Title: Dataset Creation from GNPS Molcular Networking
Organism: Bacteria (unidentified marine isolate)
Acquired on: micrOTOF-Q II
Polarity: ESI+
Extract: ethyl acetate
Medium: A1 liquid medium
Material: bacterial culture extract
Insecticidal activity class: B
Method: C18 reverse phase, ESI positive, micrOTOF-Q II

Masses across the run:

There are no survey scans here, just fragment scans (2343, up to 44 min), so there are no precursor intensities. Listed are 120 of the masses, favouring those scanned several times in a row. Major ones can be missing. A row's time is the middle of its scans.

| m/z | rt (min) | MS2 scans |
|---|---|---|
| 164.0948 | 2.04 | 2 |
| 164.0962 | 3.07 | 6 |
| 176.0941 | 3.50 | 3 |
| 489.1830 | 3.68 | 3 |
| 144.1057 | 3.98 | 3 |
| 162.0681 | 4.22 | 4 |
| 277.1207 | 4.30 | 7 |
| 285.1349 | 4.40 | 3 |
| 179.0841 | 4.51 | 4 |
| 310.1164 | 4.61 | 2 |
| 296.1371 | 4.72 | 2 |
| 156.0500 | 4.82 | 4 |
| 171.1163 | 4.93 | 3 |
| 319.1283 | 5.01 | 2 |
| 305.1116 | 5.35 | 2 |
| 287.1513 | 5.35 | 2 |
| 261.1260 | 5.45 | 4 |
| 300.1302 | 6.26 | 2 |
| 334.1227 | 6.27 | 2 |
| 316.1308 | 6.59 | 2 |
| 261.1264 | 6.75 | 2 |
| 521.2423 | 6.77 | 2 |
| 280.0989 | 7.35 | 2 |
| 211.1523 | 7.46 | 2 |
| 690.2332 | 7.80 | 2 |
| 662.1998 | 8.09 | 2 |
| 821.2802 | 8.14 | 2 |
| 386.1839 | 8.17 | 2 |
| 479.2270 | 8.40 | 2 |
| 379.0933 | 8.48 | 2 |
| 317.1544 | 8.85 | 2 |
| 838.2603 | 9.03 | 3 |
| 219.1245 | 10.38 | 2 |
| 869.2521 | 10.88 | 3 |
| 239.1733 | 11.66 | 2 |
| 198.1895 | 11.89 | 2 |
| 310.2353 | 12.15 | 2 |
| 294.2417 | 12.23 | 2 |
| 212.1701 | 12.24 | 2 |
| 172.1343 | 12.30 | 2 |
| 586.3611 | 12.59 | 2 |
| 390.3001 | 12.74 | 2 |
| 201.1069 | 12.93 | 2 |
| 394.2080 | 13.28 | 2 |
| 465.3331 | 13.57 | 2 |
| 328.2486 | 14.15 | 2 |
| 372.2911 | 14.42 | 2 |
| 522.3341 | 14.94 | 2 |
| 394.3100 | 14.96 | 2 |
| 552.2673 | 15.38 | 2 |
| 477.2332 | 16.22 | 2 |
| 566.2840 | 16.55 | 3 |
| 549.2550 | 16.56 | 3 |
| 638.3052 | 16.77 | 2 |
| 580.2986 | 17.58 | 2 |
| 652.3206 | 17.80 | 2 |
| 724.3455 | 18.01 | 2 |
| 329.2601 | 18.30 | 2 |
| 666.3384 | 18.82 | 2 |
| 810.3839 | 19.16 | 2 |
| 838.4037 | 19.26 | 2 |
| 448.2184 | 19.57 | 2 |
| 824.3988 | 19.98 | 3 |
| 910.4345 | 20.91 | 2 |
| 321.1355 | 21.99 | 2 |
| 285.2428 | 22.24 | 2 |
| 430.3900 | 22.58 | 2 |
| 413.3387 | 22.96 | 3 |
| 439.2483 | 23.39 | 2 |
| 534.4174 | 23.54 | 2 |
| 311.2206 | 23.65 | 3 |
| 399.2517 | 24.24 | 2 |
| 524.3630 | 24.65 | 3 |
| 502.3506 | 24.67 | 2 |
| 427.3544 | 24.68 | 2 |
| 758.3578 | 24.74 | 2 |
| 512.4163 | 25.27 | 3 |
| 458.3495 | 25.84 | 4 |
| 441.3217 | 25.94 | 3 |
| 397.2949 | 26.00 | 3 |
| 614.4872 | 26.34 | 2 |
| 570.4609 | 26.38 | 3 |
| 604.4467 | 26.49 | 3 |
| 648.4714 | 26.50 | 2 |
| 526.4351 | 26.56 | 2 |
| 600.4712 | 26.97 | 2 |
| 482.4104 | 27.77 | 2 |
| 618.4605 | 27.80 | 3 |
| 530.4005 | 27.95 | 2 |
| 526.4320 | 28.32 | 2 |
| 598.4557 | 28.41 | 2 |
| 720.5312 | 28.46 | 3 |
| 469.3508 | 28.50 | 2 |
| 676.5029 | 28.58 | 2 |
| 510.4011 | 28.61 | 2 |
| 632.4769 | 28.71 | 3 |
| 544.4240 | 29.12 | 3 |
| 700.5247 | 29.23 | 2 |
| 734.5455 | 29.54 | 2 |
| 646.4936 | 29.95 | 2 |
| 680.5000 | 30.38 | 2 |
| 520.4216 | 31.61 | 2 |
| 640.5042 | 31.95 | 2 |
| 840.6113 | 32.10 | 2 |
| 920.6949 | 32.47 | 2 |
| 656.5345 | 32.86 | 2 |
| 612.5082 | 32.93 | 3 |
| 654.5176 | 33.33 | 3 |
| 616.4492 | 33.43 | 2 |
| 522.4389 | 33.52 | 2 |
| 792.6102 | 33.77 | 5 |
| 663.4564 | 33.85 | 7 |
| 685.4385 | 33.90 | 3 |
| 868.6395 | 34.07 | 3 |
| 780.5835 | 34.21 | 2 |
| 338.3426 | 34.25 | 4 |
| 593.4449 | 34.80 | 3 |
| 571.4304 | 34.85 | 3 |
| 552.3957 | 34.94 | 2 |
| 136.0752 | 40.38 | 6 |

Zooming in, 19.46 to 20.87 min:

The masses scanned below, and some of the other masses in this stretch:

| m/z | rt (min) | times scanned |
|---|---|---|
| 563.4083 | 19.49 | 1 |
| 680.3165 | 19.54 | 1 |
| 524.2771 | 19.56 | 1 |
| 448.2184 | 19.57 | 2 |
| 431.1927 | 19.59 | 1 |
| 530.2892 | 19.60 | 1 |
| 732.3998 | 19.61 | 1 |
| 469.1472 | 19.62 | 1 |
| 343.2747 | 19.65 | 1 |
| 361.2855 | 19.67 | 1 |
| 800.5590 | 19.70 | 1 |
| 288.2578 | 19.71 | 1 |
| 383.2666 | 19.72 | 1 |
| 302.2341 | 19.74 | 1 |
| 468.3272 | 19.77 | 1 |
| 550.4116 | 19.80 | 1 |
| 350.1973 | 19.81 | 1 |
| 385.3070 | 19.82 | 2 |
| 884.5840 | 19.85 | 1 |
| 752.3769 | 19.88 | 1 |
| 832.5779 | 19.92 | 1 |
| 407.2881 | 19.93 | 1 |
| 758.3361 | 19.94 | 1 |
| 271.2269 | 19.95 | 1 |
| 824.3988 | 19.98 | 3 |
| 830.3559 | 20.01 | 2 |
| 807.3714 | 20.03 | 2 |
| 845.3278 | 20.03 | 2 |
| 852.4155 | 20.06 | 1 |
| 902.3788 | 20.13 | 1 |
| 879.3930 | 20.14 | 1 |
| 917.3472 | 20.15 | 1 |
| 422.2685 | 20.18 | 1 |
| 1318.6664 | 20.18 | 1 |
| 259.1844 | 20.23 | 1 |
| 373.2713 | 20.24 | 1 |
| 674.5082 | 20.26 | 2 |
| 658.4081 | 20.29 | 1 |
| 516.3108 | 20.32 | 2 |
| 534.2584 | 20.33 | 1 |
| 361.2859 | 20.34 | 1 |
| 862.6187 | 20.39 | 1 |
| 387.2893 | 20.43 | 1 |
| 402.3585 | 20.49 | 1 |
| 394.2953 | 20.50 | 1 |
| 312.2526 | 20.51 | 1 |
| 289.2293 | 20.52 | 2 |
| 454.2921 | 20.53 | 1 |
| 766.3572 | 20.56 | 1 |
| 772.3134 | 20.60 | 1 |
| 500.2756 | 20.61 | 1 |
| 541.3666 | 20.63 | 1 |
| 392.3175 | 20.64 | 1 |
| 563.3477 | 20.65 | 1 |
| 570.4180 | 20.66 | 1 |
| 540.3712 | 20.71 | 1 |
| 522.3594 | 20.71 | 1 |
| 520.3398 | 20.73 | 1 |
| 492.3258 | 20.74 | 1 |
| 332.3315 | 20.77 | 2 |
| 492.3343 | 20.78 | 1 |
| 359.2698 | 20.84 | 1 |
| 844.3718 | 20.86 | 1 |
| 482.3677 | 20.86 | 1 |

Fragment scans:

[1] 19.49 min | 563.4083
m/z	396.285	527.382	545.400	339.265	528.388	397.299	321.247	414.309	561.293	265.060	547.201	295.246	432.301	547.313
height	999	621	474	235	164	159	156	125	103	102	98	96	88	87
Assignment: Precursor loses 2 H2O to 527.382.

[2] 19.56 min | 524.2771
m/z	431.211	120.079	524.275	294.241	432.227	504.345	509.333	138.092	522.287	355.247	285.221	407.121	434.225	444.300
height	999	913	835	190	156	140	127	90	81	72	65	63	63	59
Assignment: Candidate ion formulas, none certain: C29H38N3O6+ 0.19.

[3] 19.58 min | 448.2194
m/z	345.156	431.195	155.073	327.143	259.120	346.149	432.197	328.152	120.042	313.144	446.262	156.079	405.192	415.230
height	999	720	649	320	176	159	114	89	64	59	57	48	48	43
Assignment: Candidate ion formulas, none certain: C24H31N3NaO4+ 0.25.

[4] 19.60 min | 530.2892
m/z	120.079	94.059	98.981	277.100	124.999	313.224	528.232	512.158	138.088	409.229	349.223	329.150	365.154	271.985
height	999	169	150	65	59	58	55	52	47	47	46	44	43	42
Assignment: No annotation.

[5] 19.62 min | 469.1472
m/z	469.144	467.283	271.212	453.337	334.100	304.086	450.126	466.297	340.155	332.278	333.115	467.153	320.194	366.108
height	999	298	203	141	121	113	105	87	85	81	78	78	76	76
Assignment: Not annotated.

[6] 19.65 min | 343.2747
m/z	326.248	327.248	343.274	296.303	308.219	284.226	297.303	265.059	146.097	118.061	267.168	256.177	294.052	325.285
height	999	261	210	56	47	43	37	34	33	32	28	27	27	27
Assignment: The ion is C22H35N2O+. Another ion of the same compound would help confirm this. Confidence 0.95.
Peaks: 326.248 C22H32NO+ (loss of NH3); 343.274 C22H35N2O+ (precursor)

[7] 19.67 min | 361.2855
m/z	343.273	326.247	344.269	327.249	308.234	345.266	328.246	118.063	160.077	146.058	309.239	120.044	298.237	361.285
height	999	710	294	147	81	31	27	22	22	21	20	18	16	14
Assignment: The ion is C22H37N2O2+. Confidence 0.98.
Peaks: 308.234 C22H30N+ (loss of 2 H2O + NH3); 326.247 C22H32NO+ (loss of H2O + NH3); 343.273 C22H35N2O+ (loss of H2O); 361.285 C22H37N2O2+ (precursor)

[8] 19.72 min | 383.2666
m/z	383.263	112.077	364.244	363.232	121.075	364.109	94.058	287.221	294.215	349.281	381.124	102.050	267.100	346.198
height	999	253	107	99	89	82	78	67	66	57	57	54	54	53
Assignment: The ion is C22H36N2NaO2+. Another ion of the same compound would help confirm this.

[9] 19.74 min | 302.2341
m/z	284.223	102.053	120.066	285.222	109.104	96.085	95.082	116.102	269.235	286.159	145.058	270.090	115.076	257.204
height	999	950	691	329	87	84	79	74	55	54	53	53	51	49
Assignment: C16H32NO4+; most likely C16H31NO4 as [M+H]+. No structure assigned. Confidence 0.91.
Chance of each structure for C16H31NO4 [M+H]+: Thr-C12:0, CCCCCCCCCCCC(=O)NC(C(=O)O)C(C)O: 0.10; none of these: 0.90
Peaks: 102.053 C4H8NO2+; 115.076 C6H11O2+; 120.066 C4H10NO3+; 284.223 C16H30NO3+ (loss of H2O)

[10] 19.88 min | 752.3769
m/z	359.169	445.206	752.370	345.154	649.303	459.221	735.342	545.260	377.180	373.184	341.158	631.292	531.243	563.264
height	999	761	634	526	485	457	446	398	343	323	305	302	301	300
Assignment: Precursor loses NH3 to 735.342.

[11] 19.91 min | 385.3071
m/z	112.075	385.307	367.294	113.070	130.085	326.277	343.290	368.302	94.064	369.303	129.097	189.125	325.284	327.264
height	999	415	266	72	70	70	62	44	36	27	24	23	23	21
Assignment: Formula only (level 4): ion C21H41N2O4+; adduct uncertain.
Peaks: 112.075 C6H10NO+; 113.070 C5H9N2O+; 130.085 C6H12NO2+; 343.290 C19H39N2O3+ (loss of C2H2O); 367.294 C21H39N2O3+ (loss of H2O); 385.307 C21H41N2O4+ (precursor)

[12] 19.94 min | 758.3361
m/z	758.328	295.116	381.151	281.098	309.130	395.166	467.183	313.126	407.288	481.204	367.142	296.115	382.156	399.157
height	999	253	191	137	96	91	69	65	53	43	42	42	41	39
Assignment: Candidate ion formulas, none certain: C46H48NO9+ 0.11; C39H52NO14+ 0.09.

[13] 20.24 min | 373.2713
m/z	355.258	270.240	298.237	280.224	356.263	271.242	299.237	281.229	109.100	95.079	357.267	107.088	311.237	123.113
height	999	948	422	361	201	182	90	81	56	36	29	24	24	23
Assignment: C19H37N2O5+; most likely C19H36N2O5 as [M+H]+. No structure assigned. Confidence 0.97. Likely class: Carboxylic acids and derivatives.
Peaks: 109.100 C8H13+; 270.240 C16H32NO2+; 280.224 C17H30NO2+ (loss of C2H7NO3); 298.237 C17H32NO3+ (loss of C2H5NO2); 355.258 C19H35N2O4+ (loss of H2O)

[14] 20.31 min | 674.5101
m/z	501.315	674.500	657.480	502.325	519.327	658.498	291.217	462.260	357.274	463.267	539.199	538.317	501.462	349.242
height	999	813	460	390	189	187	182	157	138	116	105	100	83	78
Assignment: Precursor loses NH3 to 657.480. Candidate ion formulas, none certain: C37H73NO7P+ 0.35.

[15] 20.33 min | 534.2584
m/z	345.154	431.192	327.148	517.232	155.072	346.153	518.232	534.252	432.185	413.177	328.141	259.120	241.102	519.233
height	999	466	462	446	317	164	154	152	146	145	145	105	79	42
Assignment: Precursor loses NH3 to 517.232. Candidate ion formulas, none certain: C30H36N3O6+ 0.25; C28H37N3NaO6+ 0.17.

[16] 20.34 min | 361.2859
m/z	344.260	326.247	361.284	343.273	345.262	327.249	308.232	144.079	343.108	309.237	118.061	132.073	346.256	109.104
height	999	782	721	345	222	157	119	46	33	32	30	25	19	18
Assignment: C22H37N2O2+ fits the precursor's mass; [M+H]+ of C22H36N2O2. Structure not assigned.
Peaks: 144.079 C10H10N+; 308.232 C22H30N+ (loss of 2 H2O + NH3); 326.247 C22H32NO+ (loss of H2O + NH3); 343.273 C22H35N2O+ (loss of H2O); 344.260 C22H34NO2+ (loss of NH3); 361.284 C22H37N2O2+ (precursor)

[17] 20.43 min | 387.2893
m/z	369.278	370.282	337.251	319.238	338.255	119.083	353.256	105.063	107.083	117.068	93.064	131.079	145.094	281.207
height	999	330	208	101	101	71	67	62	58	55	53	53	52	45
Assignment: The ion is C25H39O3+. Confidence 0.98. Likely class: Steroids and steroid derivatives.
Peaks: 107.083 C8H11+; 117.068 C9H9+; 281.207 C17H29O3+; 319.238 C24H31+; 337.251 C24H33O+; 369.278 C25H37O2+ (loss of H2O)

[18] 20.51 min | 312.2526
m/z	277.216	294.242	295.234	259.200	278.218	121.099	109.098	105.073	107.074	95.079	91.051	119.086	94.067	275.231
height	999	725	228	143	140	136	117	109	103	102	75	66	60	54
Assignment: Best ion formula, uncertain: C18H34NO3+. Confidence 0.88.
Peaks: 119.086 C9H11+; 121.099 C9H13+; 277.216 C18H29O2+ (loss of H2O + NH3); 294.242 C18H32NO2+ (loss of H2O)

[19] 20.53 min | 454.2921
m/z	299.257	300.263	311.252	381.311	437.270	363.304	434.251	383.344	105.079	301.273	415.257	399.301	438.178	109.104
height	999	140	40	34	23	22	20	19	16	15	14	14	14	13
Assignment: The ion is C21H45NO7P+. Confidence 1.00.
Peaks: 299.257 C18H35O3+

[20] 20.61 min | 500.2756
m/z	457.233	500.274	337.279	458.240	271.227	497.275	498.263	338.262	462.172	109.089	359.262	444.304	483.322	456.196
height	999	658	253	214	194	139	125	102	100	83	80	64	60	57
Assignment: A weak lead: LPE 18:2, C23H44NO7P, [M+Na]+. Confidence 0.58.
Peaks: 271.227 C16H31O3+; 457.233 C21H39NaO7P+ (loss of C2H5N); 500.274 C23H44NNaO7P+ (precursor)

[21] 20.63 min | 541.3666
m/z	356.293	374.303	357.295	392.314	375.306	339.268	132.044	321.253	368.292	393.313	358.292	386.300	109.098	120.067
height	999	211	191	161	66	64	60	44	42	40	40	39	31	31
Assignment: Candidate ion formulas, none certain: C32H49N2O5+ 0.22.

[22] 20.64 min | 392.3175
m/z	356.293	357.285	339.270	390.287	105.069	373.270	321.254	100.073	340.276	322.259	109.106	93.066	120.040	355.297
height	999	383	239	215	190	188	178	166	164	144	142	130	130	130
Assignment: Best ion formula, uncertain: C24H42NO3+. Confidence 0.60.
Chance of each structure for C24H41NO3 [M+H]+: CC(CCC(N)=O)C1CCC2C3CCC4CC(O)CCC4(C)C3CC(O)C12C: 0.29; CC(CCC(N)=O)C1CCC2C3C(O)CC4CC(O)CCC4(C)C3CCC12C: 0.12; CC(CCC(=O)O)C1CCC2C3CCC4CC(N)CCC4(C)C3CC(O)C12C: 0.04; none of these: 0.55
Peaks: 105.069 C8H9+; 321.254 C24H33+; 339.270 C24H35O+ (loss of 2 H2O + NH3); 356.293 C24H38NO+ (loss of 2 H2O)

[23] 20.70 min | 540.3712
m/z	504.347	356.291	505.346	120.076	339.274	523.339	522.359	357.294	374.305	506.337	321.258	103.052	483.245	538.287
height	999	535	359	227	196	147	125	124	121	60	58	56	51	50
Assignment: Best ion formula, uncertain: C33H50NO5+. Confidence 0.51.
Peaks: 103.052 C8H7+; 321.258 C24H33+; 374.305 C24H40NO2+; 504.347 C33H46NO3+ (loss of 2 H2O); 522.359 C33H48NO4+ (loss of H2O); 523.339 C33H47O5+ (loss of NH3)

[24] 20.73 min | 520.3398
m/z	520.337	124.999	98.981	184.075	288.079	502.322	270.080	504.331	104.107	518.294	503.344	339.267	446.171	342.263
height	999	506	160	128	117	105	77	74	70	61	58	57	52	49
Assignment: Best ion formula, uncertain: C26H51NO7P+. Confidence 0.89. Likely class: Glycerophospholipids.
Peaks: 104.107 C5H14NO+; 124.999 C2H6O4P+; 184.075 C12H10NO+; 342.263 C19H36NO4+; 502.322 C26H49NO6P+ (loss of H2O); 520.337 C26H51NO7P+ (precursor)

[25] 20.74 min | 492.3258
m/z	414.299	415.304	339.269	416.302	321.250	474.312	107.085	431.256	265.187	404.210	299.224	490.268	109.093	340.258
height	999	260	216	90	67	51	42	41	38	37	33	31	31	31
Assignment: Candidate ion formulas, none certain: C27H46N3O3S+ 0.30.

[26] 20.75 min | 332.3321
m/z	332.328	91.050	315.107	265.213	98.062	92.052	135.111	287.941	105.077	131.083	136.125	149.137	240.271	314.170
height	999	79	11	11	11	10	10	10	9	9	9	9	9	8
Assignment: Best ion formula, uncertain: C23H42N+.

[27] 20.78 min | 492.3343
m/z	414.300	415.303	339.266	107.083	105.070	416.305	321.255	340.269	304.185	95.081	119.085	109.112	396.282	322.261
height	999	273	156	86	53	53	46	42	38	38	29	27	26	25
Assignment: C28H46NO6+; most likely C28H45NO6 as [M+H]+. No structure assigned. Confidence 0.96. Likely class: Steroids and steroid derivatives.
Chance of each structure for C28H45NO6 [M+H]+: CC(=O)OC1CCC2(C)C(CCC3C2CC(O)C2(C)C(C(C)CCC(=O)NCC(=O)O)CCC32)C1 (in silico): 0.09; CC(=O)OC1CCC2(C)C(C1)CC(O)C1C2CCC2(C)C(C(C)CCC(=O)NCC(=O)O)CCC12 (in silico): 0.03; none of these: 0.88
Peaks: 105.070 C8H9+; 339.266 C24H35O+; 414.300 C26H40NO3+ (loss of C2H6O3)

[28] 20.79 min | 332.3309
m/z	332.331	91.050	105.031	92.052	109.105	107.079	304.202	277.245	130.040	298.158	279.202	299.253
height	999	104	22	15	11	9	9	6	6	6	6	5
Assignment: Best ion formula, uncertain: C23H42N+.

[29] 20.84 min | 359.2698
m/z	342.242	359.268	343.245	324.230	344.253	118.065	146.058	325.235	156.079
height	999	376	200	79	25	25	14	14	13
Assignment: Level 4: C22H35N2O2+.
Peaks: 324.230 C22H30NO+ (loss of H2O + NH3); 342.242 C22H32NO2+ (loss of NH3); 359.268 C22H35N2O2+ (precursor)

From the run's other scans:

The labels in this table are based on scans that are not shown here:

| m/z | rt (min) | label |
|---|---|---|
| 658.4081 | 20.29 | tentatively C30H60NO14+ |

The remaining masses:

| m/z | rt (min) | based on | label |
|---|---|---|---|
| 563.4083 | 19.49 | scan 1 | unassigned |
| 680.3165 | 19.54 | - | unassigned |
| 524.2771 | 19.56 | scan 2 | unassigned |
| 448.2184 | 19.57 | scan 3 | unassigned |
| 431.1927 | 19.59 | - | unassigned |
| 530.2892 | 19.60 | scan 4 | unassigned |
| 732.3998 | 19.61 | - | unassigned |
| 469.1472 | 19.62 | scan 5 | unassigned |
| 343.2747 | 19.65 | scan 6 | probably C22H35N2O+ |
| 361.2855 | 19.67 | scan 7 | C22H37N2O2+ |
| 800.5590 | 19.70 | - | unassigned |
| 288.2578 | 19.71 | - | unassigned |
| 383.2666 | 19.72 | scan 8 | probably C22H36N2NaO2+ |
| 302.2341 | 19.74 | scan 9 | probably C16H31NO4 [M+H]+ |
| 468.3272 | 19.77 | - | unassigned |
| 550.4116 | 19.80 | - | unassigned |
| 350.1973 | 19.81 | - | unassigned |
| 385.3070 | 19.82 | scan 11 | C21H41N2O4+ |
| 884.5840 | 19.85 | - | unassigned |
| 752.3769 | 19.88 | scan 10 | unassigned |
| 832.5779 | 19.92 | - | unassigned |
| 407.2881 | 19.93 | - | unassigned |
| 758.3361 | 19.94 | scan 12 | unassigned |
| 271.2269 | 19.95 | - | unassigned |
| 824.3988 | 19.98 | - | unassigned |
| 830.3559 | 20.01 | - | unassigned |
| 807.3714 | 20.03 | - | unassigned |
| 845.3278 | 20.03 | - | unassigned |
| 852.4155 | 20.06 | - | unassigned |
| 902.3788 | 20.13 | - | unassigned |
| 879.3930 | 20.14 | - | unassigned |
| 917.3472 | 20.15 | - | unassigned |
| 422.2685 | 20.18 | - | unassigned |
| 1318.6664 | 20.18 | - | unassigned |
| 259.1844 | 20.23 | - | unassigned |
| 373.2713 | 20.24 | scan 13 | probably C19H36N2O5 [M+H]+ |
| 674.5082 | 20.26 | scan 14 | unassigned |
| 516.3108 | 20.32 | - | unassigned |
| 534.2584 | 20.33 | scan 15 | unassigned |
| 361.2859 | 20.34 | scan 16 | probably C22H36N2O2 [M+H]+ |
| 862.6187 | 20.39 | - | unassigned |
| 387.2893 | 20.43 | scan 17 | C25H39O3+ |
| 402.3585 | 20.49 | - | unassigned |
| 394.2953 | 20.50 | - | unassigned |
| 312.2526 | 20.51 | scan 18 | tentatively C18H34NO3+ |
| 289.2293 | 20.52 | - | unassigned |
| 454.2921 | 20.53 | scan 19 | C21H45NO7P+ |
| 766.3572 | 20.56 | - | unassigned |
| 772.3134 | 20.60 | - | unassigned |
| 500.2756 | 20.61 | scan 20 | tentatively LPE 18:2, C23H44NO7P [M+Na]+ |
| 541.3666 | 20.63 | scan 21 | unassigned |
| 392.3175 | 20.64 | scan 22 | tentatively C24H42NO3+ |
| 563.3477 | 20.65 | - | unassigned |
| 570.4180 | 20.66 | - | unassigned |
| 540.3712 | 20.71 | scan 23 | tentatively C33H50NO5+ |
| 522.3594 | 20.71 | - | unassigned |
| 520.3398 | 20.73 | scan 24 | tentatively C26H51NO7P+ |
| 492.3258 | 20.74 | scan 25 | unassigned |
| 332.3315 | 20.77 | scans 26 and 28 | tentatively C23H42N+ |
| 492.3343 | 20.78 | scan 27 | probably C28H45NO6 [M+H]+ |
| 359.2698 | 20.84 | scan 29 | C22H35N2O2+ |
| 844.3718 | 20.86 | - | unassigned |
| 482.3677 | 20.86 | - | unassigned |